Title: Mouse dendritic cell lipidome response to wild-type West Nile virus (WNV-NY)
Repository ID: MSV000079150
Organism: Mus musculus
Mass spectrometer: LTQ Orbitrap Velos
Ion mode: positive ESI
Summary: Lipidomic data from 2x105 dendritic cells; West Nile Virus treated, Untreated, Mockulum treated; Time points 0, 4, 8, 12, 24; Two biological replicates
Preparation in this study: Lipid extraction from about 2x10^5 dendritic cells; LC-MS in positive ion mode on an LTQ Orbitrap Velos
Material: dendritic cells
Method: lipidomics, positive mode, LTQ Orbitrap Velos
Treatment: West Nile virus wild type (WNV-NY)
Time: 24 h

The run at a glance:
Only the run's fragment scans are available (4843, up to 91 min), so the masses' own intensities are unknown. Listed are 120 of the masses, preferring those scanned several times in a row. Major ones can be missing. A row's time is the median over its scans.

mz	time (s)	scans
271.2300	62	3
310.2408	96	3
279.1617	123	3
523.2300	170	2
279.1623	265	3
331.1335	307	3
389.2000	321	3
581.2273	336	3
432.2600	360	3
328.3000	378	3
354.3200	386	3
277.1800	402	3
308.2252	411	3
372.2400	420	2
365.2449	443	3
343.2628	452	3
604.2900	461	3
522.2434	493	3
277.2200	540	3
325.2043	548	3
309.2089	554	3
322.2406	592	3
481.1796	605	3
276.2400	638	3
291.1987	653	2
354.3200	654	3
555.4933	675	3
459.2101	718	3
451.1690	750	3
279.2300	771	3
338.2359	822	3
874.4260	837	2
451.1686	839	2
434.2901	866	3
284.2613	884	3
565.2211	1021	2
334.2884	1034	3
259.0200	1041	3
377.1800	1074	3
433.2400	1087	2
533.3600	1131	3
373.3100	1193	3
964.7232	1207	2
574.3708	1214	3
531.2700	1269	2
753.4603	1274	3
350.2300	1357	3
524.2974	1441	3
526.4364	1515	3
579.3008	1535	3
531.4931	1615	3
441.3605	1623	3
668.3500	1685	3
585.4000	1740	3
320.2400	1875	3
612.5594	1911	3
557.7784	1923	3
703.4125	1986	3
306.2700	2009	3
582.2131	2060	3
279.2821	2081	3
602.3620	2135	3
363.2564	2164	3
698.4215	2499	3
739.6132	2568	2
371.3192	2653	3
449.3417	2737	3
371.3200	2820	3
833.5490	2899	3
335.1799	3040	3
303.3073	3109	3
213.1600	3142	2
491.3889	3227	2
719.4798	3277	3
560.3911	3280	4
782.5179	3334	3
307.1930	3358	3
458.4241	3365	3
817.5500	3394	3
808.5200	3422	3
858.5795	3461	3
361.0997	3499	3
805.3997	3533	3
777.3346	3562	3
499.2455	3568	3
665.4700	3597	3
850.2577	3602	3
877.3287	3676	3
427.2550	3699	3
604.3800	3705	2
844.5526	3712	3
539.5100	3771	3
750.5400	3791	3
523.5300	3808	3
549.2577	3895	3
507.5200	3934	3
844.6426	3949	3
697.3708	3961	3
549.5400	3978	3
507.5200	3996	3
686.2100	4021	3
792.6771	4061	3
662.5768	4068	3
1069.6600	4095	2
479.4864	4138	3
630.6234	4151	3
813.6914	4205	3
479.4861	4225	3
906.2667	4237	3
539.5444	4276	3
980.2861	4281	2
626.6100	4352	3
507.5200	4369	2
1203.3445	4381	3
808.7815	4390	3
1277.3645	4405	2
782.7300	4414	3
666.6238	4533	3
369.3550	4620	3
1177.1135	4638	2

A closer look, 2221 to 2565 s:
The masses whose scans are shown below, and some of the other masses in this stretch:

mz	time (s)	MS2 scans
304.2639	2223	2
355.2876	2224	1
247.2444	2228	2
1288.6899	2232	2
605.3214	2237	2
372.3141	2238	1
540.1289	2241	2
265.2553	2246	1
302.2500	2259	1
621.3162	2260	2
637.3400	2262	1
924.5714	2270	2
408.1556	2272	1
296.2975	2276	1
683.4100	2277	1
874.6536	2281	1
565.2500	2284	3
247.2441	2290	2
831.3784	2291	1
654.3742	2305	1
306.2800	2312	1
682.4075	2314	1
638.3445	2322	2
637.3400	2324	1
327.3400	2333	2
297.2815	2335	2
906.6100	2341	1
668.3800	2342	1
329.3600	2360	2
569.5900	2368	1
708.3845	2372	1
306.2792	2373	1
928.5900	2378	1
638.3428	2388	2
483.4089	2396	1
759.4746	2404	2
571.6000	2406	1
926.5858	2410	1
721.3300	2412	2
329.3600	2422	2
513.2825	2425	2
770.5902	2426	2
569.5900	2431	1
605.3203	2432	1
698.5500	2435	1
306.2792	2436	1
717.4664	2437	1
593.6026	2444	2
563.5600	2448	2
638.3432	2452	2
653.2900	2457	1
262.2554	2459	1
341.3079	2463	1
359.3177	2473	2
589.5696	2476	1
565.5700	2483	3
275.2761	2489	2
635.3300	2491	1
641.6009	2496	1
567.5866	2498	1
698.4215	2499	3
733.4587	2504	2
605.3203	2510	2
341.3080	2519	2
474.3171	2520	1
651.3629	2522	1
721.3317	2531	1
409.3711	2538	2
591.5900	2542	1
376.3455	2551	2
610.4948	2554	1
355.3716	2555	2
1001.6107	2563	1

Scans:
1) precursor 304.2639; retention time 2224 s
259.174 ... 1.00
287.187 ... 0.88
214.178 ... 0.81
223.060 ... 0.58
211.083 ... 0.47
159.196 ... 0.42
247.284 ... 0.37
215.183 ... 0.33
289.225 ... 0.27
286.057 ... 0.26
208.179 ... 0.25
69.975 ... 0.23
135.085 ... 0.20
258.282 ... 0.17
Ion formula C18H35NNaO+; adduct and structure open. This ion alone may not settle the call.

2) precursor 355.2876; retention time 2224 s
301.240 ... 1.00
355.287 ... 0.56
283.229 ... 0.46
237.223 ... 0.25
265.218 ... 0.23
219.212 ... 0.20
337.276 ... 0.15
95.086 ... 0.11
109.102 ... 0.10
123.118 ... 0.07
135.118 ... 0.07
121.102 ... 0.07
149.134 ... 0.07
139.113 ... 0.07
Ion formula C21H39O4+; adduct and structure open.
Annotated peaks: m/z 95.086 C7H11+; m/z 109.102 C8H13+; m/z 121.102 C9H13+; m/z 123.118 C9H15+; m/z 135.118 C10H15+; m/z 139.113 C9H15O+; m/z 149.134 C11H17+; m/z 219.212 C16H27+; m/z 237.223 C16H29O+; m/z 265.218 C17H29O2+ loss of C4H10O2; m/z 283.229 C17H31O3+ loss of C4H8O; m/z 301.240 C17H33O4+ loss of C4H6; m/z 337.276 C21H37O3+ loss of H2O; m/z 355.287 C21H39O4+ precursor
Possible structures for C21H38O4 [M+H]+ (probability): 13% 1,6-dioxacyclotricosane-7,23-dione, O=C1CCCCCCCCCCCCCCCC(=O)OCCCCO1; 87% none of these

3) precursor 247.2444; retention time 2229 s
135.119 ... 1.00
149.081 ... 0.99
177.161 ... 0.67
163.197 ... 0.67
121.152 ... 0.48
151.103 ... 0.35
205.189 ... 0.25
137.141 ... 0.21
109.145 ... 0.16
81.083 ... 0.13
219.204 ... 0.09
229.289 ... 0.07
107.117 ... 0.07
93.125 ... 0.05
Ion formula C18H31+; adduct and structure open. A better scan would help confirm this. Much of the strong signal is not assigned to this ion.

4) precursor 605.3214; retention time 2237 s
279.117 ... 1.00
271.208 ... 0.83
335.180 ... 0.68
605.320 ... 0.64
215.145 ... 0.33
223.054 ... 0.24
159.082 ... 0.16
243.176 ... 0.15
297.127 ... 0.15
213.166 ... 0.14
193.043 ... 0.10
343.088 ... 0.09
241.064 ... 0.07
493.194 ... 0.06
[M+H]+, C33H50O6P2, P1(Oc2ccc(C(C)(C)C)cc2C(C)(C)C)OCC2(COP(Oc3ccc(C(C)(C)C)cc3C(C)(C)C)OC2)CO1, Bis (2,4-di-tert-butylphenyl) pentaerythritol diphosphite [level 2].
Annotated peaks: m/z 159.082 C11H11O+; m/z 213.166 C16H21+; m/z 215.145 C15H19O+; m/z 223.054 C11H12O3P+; m/z 243.176 C17H23O+; m/z 271.208 C19H27O+; m/z 279.117 C15H20O3P+; m/z 335.180 C19H28O3P+; m/z 605.320 C33H51O6P2+ precursor

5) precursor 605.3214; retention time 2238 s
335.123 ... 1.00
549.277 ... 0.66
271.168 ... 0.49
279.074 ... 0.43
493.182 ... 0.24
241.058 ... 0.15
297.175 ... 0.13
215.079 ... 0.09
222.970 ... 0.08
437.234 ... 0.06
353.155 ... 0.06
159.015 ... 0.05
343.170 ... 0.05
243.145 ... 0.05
Ion formula C33H51O6P2+; adduct and structure open. A better scan would help confirm this. Much of the strong signal is not assigned to this ion.

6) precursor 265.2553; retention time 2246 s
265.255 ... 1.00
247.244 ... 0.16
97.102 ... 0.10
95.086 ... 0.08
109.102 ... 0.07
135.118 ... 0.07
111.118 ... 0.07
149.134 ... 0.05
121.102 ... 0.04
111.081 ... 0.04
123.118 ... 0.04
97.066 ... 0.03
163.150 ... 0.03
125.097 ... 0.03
Ion formula C18H33O+; adduct and structure open.
Annotated peaks: m/z 95.086 C7H11+; m/z 97.066 C6H9O+; m/z 97.102 C7H13+; m/z 109.102 C8H13+; m/z 111.081 C7H11O+; m/z 111.118 C8H15+; m/z 121.102 C9H13+; m/z 123.118 C9H15+; m/z 125.097 C8H13O+; m/z 135.118 C10H15+; m/z 149.134 C11H17+; m/z 163.150 C12H19+; m/z 247.244 C18H31+ loss of H2O; m/z 265.255 C18H33O+ precursor

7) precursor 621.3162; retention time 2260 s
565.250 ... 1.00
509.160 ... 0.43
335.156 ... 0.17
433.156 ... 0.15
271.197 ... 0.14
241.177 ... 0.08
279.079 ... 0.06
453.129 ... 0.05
Ion C33H51O7P2+, likely [M+H]+ of C33H50O7P2; structure open. A better scan would help confirm this.
Annotated peaks: m/z 279.079 C7H21O7P2+; m/z 335.156 C15H29O4P2+; m/z 433.156 C19H31O7P2+; m/z 565.250 C29H43O7P2+ loss of C4H8
Possible structures for C33H50O7P2 [M+H]+ (probability): 29% CC(C)(C)c1ccc(OP2OCC3(CO2)COP(=O)(Oc2ccc(C(C)(C)C)cc2C(C)(C)C)OC3)c(C(C)(C)C)c1; 3% CC(C)(C)c1ccc(OP2(=O)OCC3(CO2)COP(=O)(c2ccc(C(C)(C)C)cc2C(C)(C)C)OC3)c(C(C)(C)C)c1 (in silico); 68% none of these

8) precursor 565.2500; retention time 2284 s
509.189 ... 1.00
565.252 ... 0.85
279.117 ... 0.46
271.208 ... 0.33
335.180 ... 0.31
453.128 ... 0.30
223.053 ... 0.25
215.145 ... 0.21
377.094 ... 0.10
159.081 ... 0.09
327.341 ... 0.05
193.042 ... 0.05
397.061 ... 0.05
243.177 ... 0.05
Ion formula probably C29H43O7P2+.
Annotated peaks: m/z 159.081 C11H11O+; m/z 215.145 C15H19O+; m/z 223.053 C11H12O3P+; m/z 243.177 C17H23O+; m/z 271.208 C19H27O+; m/z 279.117 C15H20O3P+; m/z 335.180 C19H28O3P+; m/z 377.094 C15H23O7P2+; m/z 453.128 C21H27O7P2+; m/z 509.189 C25H35O7P2+ loss of C4H8; m/z 565.252 C29H43O7P2+ precursor

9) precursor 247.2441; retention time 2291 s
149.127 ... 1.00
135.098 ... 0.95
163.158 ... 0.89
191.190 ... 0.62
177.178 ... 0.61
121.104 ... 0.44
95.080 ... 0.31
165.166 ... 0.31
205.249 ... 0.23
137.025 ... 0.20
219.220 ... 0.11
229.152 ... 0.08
Ion formula C18H31+; adduct and structure open. A better scan would help confirm this. Much of the strong signal is not assigned to this ion.

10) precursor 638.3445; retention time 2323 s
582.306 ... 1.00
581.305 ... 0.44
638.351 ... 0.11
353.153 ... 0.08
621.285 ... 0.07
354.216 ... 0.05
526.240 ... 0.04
No annotation.

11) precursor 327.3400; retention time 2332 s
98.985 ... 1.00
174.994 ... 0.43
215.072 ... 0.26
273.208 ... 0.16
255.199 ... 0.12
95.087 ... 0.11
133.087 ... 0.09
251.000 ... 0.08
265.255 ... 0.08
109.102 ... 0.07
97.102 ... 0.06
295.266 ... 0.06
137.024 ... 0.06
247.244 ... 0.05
Low-mass fragments fit 109.102 C8H13+, 97.102 C7H13+, 95.087 C7H11+.

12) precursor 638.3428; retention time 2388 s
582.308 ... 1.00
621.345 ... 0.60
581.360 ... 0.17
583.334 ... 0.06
Ion formula probably C33H54NO7P2+. This ion alone may not settle the call.

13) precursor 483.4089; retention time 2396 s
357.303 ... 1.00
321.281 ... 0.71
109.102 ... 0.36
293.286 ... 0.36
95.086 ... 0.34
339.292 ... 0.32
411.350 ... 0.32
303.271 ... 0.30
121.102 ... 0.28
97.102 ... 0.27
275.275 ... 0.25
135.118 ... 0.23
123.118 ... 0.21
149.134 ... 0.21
Formula only (level 4): C29H54O5, [M+H]+.
Annotated peaks: m/z 95.086 C7H11+; m/z 97.102 C7H13+; m/z 109.102 C8H13+; m/z 121.102 C9H13+; m/z 123.118 C9H15+; m/z 135.118 C10H15+; m/z 149.134 C11H17+; m/z 275.275 C20H35+; m/z 293.286 C20H37O+; m/z 321.281 C21H37O2+; m/z 339.292 C21H39O3+; m/z 357.303 C21H41O4+; m/z 411.350 C25H47O4+ loss of C4H8O

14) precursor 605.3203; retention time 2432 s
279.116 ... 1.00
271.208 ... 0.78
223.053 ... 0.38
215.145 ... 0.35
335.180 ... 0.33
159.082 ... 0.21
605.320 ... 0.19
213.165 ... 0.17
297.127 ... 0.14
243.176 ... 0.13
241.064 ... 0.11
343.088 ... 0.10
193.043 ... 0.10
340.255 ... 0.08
Level 3: C33H50O6P2 | [M+H]+ | Bis (2,4-di-tert-butylphenyl) pentaerythritol diphosphite or isomer | O1CC2(COP(Oc3ccc(C(C)(C)C)cc3C(C)(C)C)OC2)COP1Oc1ccc(C(C)(C)C)cc1C(C)(C)C.
Annotated peaks: m/z 159.082 C11H11O+; m/z 213.165 C16H21+; m/z 215.145 C15H19O+; m/z 223.053 C11H12O3P+; m/z 243.176 C17H23O+; m/z 271.208 C19H27O+; m/z 279.116 C15H20O3P+; m/z 335.180 C19H28O3P+; m/z 605.320 C33H51O6P2+ precursor

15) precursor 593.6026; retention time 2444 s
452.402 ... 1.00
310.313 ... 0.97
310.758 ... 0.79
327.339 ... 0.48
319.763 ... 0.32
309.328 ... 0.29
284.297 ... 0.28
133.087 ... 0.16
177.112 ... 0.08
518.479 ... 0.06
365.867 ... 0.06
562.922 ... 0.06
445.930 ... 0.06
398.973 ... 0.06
Ion formula probably C38H77N2O2+.

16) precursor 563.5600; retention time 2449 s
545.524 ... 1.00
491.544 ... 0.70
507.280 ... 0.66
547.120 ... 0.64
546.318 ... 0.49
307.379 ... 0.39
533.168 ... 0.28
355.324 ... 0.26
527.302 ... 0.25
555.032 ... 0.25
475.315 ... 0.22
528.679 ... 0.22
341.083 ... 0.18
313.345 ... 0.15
Unknown.

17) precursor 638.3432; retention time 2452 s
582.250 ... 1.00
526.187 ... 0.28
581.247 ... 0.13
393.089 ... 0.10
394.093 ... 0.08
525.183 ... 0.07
Ion formula probably C33H54NO7P2+. This ion alone may not settle the call. Much of the strong signal is not assigned to this ion.

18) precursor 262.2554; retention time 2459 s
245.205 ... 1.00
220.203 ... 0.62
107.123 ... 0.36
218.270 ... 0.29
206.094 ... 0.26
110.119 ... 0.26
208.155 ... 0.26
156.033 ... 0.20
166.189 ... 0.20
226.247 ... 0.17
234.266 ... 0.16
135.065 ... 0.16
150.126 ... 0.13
Ion formula probably C18H32N+. This ion alone may not settle the call. Much of the strong signal is not assigned to this ion.

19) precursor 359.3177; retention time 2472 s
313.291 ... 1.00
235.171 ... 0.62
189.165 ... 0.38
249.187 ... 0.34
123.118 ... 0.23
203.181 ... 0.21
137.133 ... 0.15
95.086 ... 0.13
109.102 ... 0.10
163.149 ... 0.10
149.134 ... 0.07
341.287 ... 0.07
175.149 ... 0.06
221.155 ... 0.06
Low-mass fragments fit 149.134 C11H17+, 137.133 C10H17+, 123.118 C9H15+, 109.102 C8H13+, 95.086 C7H11+.

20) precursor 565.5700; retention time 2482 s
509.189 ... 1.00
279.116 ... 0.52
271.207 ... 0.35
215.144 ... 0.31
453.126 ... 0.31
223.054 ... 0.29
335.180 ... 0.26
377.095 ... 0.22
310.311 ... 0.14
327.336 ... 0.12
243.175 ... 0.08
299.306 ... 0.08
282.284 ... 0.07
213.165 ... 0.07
Ion formula probably C36H73N2O2+.

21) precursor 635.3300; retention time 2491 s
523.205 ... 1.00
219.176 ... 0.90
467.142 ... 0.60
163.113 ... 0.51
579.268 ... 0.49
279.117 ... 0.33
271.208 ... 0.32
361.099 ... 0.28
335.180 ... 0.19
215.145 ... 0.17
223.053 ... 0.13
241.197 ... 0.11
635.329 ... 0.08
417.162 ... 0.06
Precursor loses C4H8 to 579.268. Low-mass fragments fit 163.113 C11H15O+.

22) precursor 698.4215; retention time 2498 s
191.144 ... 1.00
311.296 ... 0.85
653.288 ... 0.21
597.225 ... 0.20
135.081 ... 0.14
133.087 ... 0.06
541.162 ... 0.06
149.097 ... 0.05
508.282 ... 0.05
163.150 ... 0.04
Low-mass fragments fit 135.081 C9H11O+, 133.087 C6H13O3+.

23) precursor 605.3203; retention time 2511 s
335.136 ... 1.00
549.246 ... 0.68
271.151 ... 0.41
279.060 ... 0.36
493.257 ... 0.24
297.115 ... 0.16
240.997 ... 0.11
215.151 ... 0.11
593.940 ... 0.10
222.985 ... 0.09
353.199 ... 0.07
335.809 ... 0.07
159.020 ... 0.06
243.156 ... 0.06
[M+H]+ of C33H50O6P2, probably Bis (2,4-di-tert-butylphenyl) pentaerythritol diphosphite, CC(C)(C)c1ccc(OP2OCC3(CO2)COP(Oc2ccc(C(C)(C)C)cc2C(C)(C)C)OC3)c(C(C)(C)C)c1. A better scan would help confirm this.
Annotated peaks: m/z 271.151 C21H19+
Possible structures for C33H50O6P2 [M+H]+ (probability): 73% Bis (2,4-di-tert-butylphenyl) pentaerythritol diphosphite, CC(C)(C)c1ccc(OP2OCC3(CO2)COP(Oc2ccc(C(C)(C)C)cc2C(C)(C)C)OC3)c(C(C)(C)C)c1; 27% none of these

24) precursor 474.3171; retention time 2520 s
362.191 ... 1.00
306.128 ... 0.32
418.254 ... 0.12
Ion formula probably C28H45NO3P+.
Annotated peaks: m/z 306.128 C16H21NO3P+; m/z 362.191 C20H29NO3P+; m/z 418.254 C24H37NO3P+ loss of C4H8
Possible structures for C28H44NO3P [M+H]+ (probability): 18% CC(C)(C)c1ccc(OP(N)(=O)Oc2ccc(C(C)(C)C)cc2C(C)(C)C)c(C(C)(C)C)c1 (in silico); 82% none of these

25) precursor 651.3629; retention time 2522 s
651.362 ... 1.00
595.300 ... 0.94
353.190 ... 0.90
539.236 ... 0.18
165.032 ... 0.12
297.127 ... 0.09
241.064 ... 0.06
Precursor loses C4H8 to 595.300. Formula candidates: C35H57O7P2+, score 0.68. The first would be C35H56O7P2 as [M+H]+. Assuming C35H57O7P2+: assigned product ions: 595.300 C31H49O7P2+, 539.236 C27H41O7P2+, 353.190 C19H30O4P+, 297.127 C15H22O4P+, 241.064 C11H14O4P+, 165.032 C5H10O4P+.

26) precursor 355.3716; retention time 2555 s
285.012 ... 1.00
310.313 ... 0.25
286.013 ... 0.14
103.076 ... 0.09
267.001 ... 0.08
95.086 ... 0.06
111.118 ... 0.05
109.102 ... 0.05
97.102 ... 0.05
Likely siloxane background ion.

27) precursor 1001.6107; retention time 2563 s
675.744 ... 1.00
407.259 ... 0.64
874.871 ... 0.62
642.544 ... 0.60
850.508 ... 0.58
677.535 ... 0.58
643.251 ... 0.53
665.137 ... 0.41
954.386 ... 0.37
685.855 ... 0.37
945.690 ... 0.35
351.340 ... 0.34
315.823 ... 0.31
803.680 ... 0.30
Ion formula probably C52H89O18+. A better scan would help confirm this.

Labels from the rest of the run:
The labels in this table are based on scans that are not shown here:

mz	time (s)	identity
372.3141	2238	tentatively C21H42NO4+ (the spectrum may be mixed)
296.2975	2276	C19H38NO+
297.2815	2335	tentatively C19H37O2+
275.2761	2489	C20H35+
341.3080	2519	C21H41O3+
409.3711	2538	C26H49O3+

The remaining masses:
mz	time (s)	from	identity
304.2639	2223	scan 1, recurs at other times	probably C18H35NNaO+ (perhaps background, or a peak's tail)
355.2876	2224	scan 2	C21H39O4+
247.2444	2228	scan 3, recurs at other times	probably C18H31+ (the spectrum may be mixed) (perhaps background, or a peak's tail)
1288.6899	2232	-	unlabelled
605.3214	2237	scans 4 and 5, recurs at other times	putatively Bis (2,4-di-tert-butylphenyl) pentaerythritol diphosphite, C33H50O6P2 [M+H]+, usually a lab contaminant (perhaps background, or a peak's tail)
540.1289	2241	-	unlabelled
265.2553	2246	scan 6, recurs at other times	C18H33O+ (perhaps background, or a peak's tail)
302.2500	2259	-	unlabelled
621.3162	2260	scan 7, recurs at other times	probably C33H50O7P2 [M+H]+ (perhaps background, or a peak's tail)
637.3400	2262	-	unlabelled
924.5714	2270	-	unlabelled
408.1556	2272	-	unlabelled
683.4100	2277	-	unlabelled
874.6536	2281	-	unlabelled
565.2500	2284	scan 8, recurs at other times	tentatively C29H43O7P2+ (perhaps background, or a peak's tail)
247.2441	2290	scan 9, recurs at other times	probably C18H31+ (the spectrum may be mixed) (perhaps background, or a peak's tail)
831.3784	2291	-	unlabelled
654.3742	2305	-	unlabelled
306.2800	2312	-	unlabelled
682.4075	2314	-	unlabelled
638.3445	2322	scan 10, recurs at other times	unlabelled (perhaps background, or a peak's tail)
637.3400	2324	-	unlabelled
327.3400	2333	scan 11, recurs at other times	unlabelled (perhaps background, or a peak's tail)
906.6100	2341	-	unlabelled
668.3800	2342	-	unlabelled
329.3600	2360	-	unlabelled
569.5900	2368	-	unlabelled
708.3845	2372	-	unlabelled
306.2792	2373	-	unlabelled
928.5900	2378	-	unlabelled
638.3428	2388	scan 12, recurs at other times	tentatively C33H54NO7P2+ (perhaps background, or a peak's tail)
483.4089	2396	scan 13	probably C29H54O5 [M+H]+
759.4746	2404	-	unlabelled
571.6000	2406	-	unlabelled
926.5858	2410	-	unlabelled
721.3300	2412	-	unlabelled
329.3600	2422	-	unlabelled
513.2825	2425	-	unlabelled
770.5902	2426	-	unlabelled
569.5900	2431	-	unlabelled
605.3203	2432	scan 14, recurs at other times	tentatively Bis (2,4-di-tert-butylphenyl) pentaerythritol diphosphite or an isomer, C33H50O6P2 [M+H]+, usually a lab contaminant (perhaps background, or a peak's tail)
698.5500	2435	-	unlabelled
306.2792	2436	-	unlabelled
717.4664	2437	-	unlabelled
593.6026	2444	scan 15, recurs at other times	tentatively C38H77N2O2+ (perhaps background, or a peak's tail)
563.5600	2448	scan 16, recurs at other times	unlabelled (perhaps background, or a peak's tail)
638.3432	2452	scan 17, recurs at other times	tentatively C33H54NO7P2+ (the spectrum may be mixed) (perhaps background, or a peak's tail)
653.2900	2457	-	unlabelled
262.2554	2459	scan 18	tentatively C18H32N+ (the spectrum may be mixed)
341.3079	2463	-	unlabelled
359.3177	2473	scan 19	unlabelled
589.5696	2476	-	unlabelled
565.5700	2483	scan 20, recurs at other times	tentatively C36H73N2O2+ (perhaps background, or a peak's tail)
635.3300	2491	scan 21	unlabelled
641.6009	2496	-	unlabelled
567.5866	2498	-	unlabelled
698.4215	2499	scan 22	unlabelled
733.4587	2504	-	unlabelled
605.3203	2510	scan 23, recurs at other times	likely Bis (2,4-di-tert-butylphenyl) pentaerythritol diphosphite, C33H50O6P2 [M+H]+, usually a lab contaminant (perhaps background, or a peak's tail)
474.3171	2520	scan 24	tentatively C28H45NO3P+
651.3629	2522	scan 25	unlabelled
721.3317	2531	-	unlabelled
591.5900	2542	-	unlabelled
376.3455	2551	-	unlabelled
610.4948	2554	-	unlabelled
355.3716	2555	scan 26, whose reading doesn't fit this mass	unlabelled
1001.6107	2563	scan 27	tentatively C52H89O18+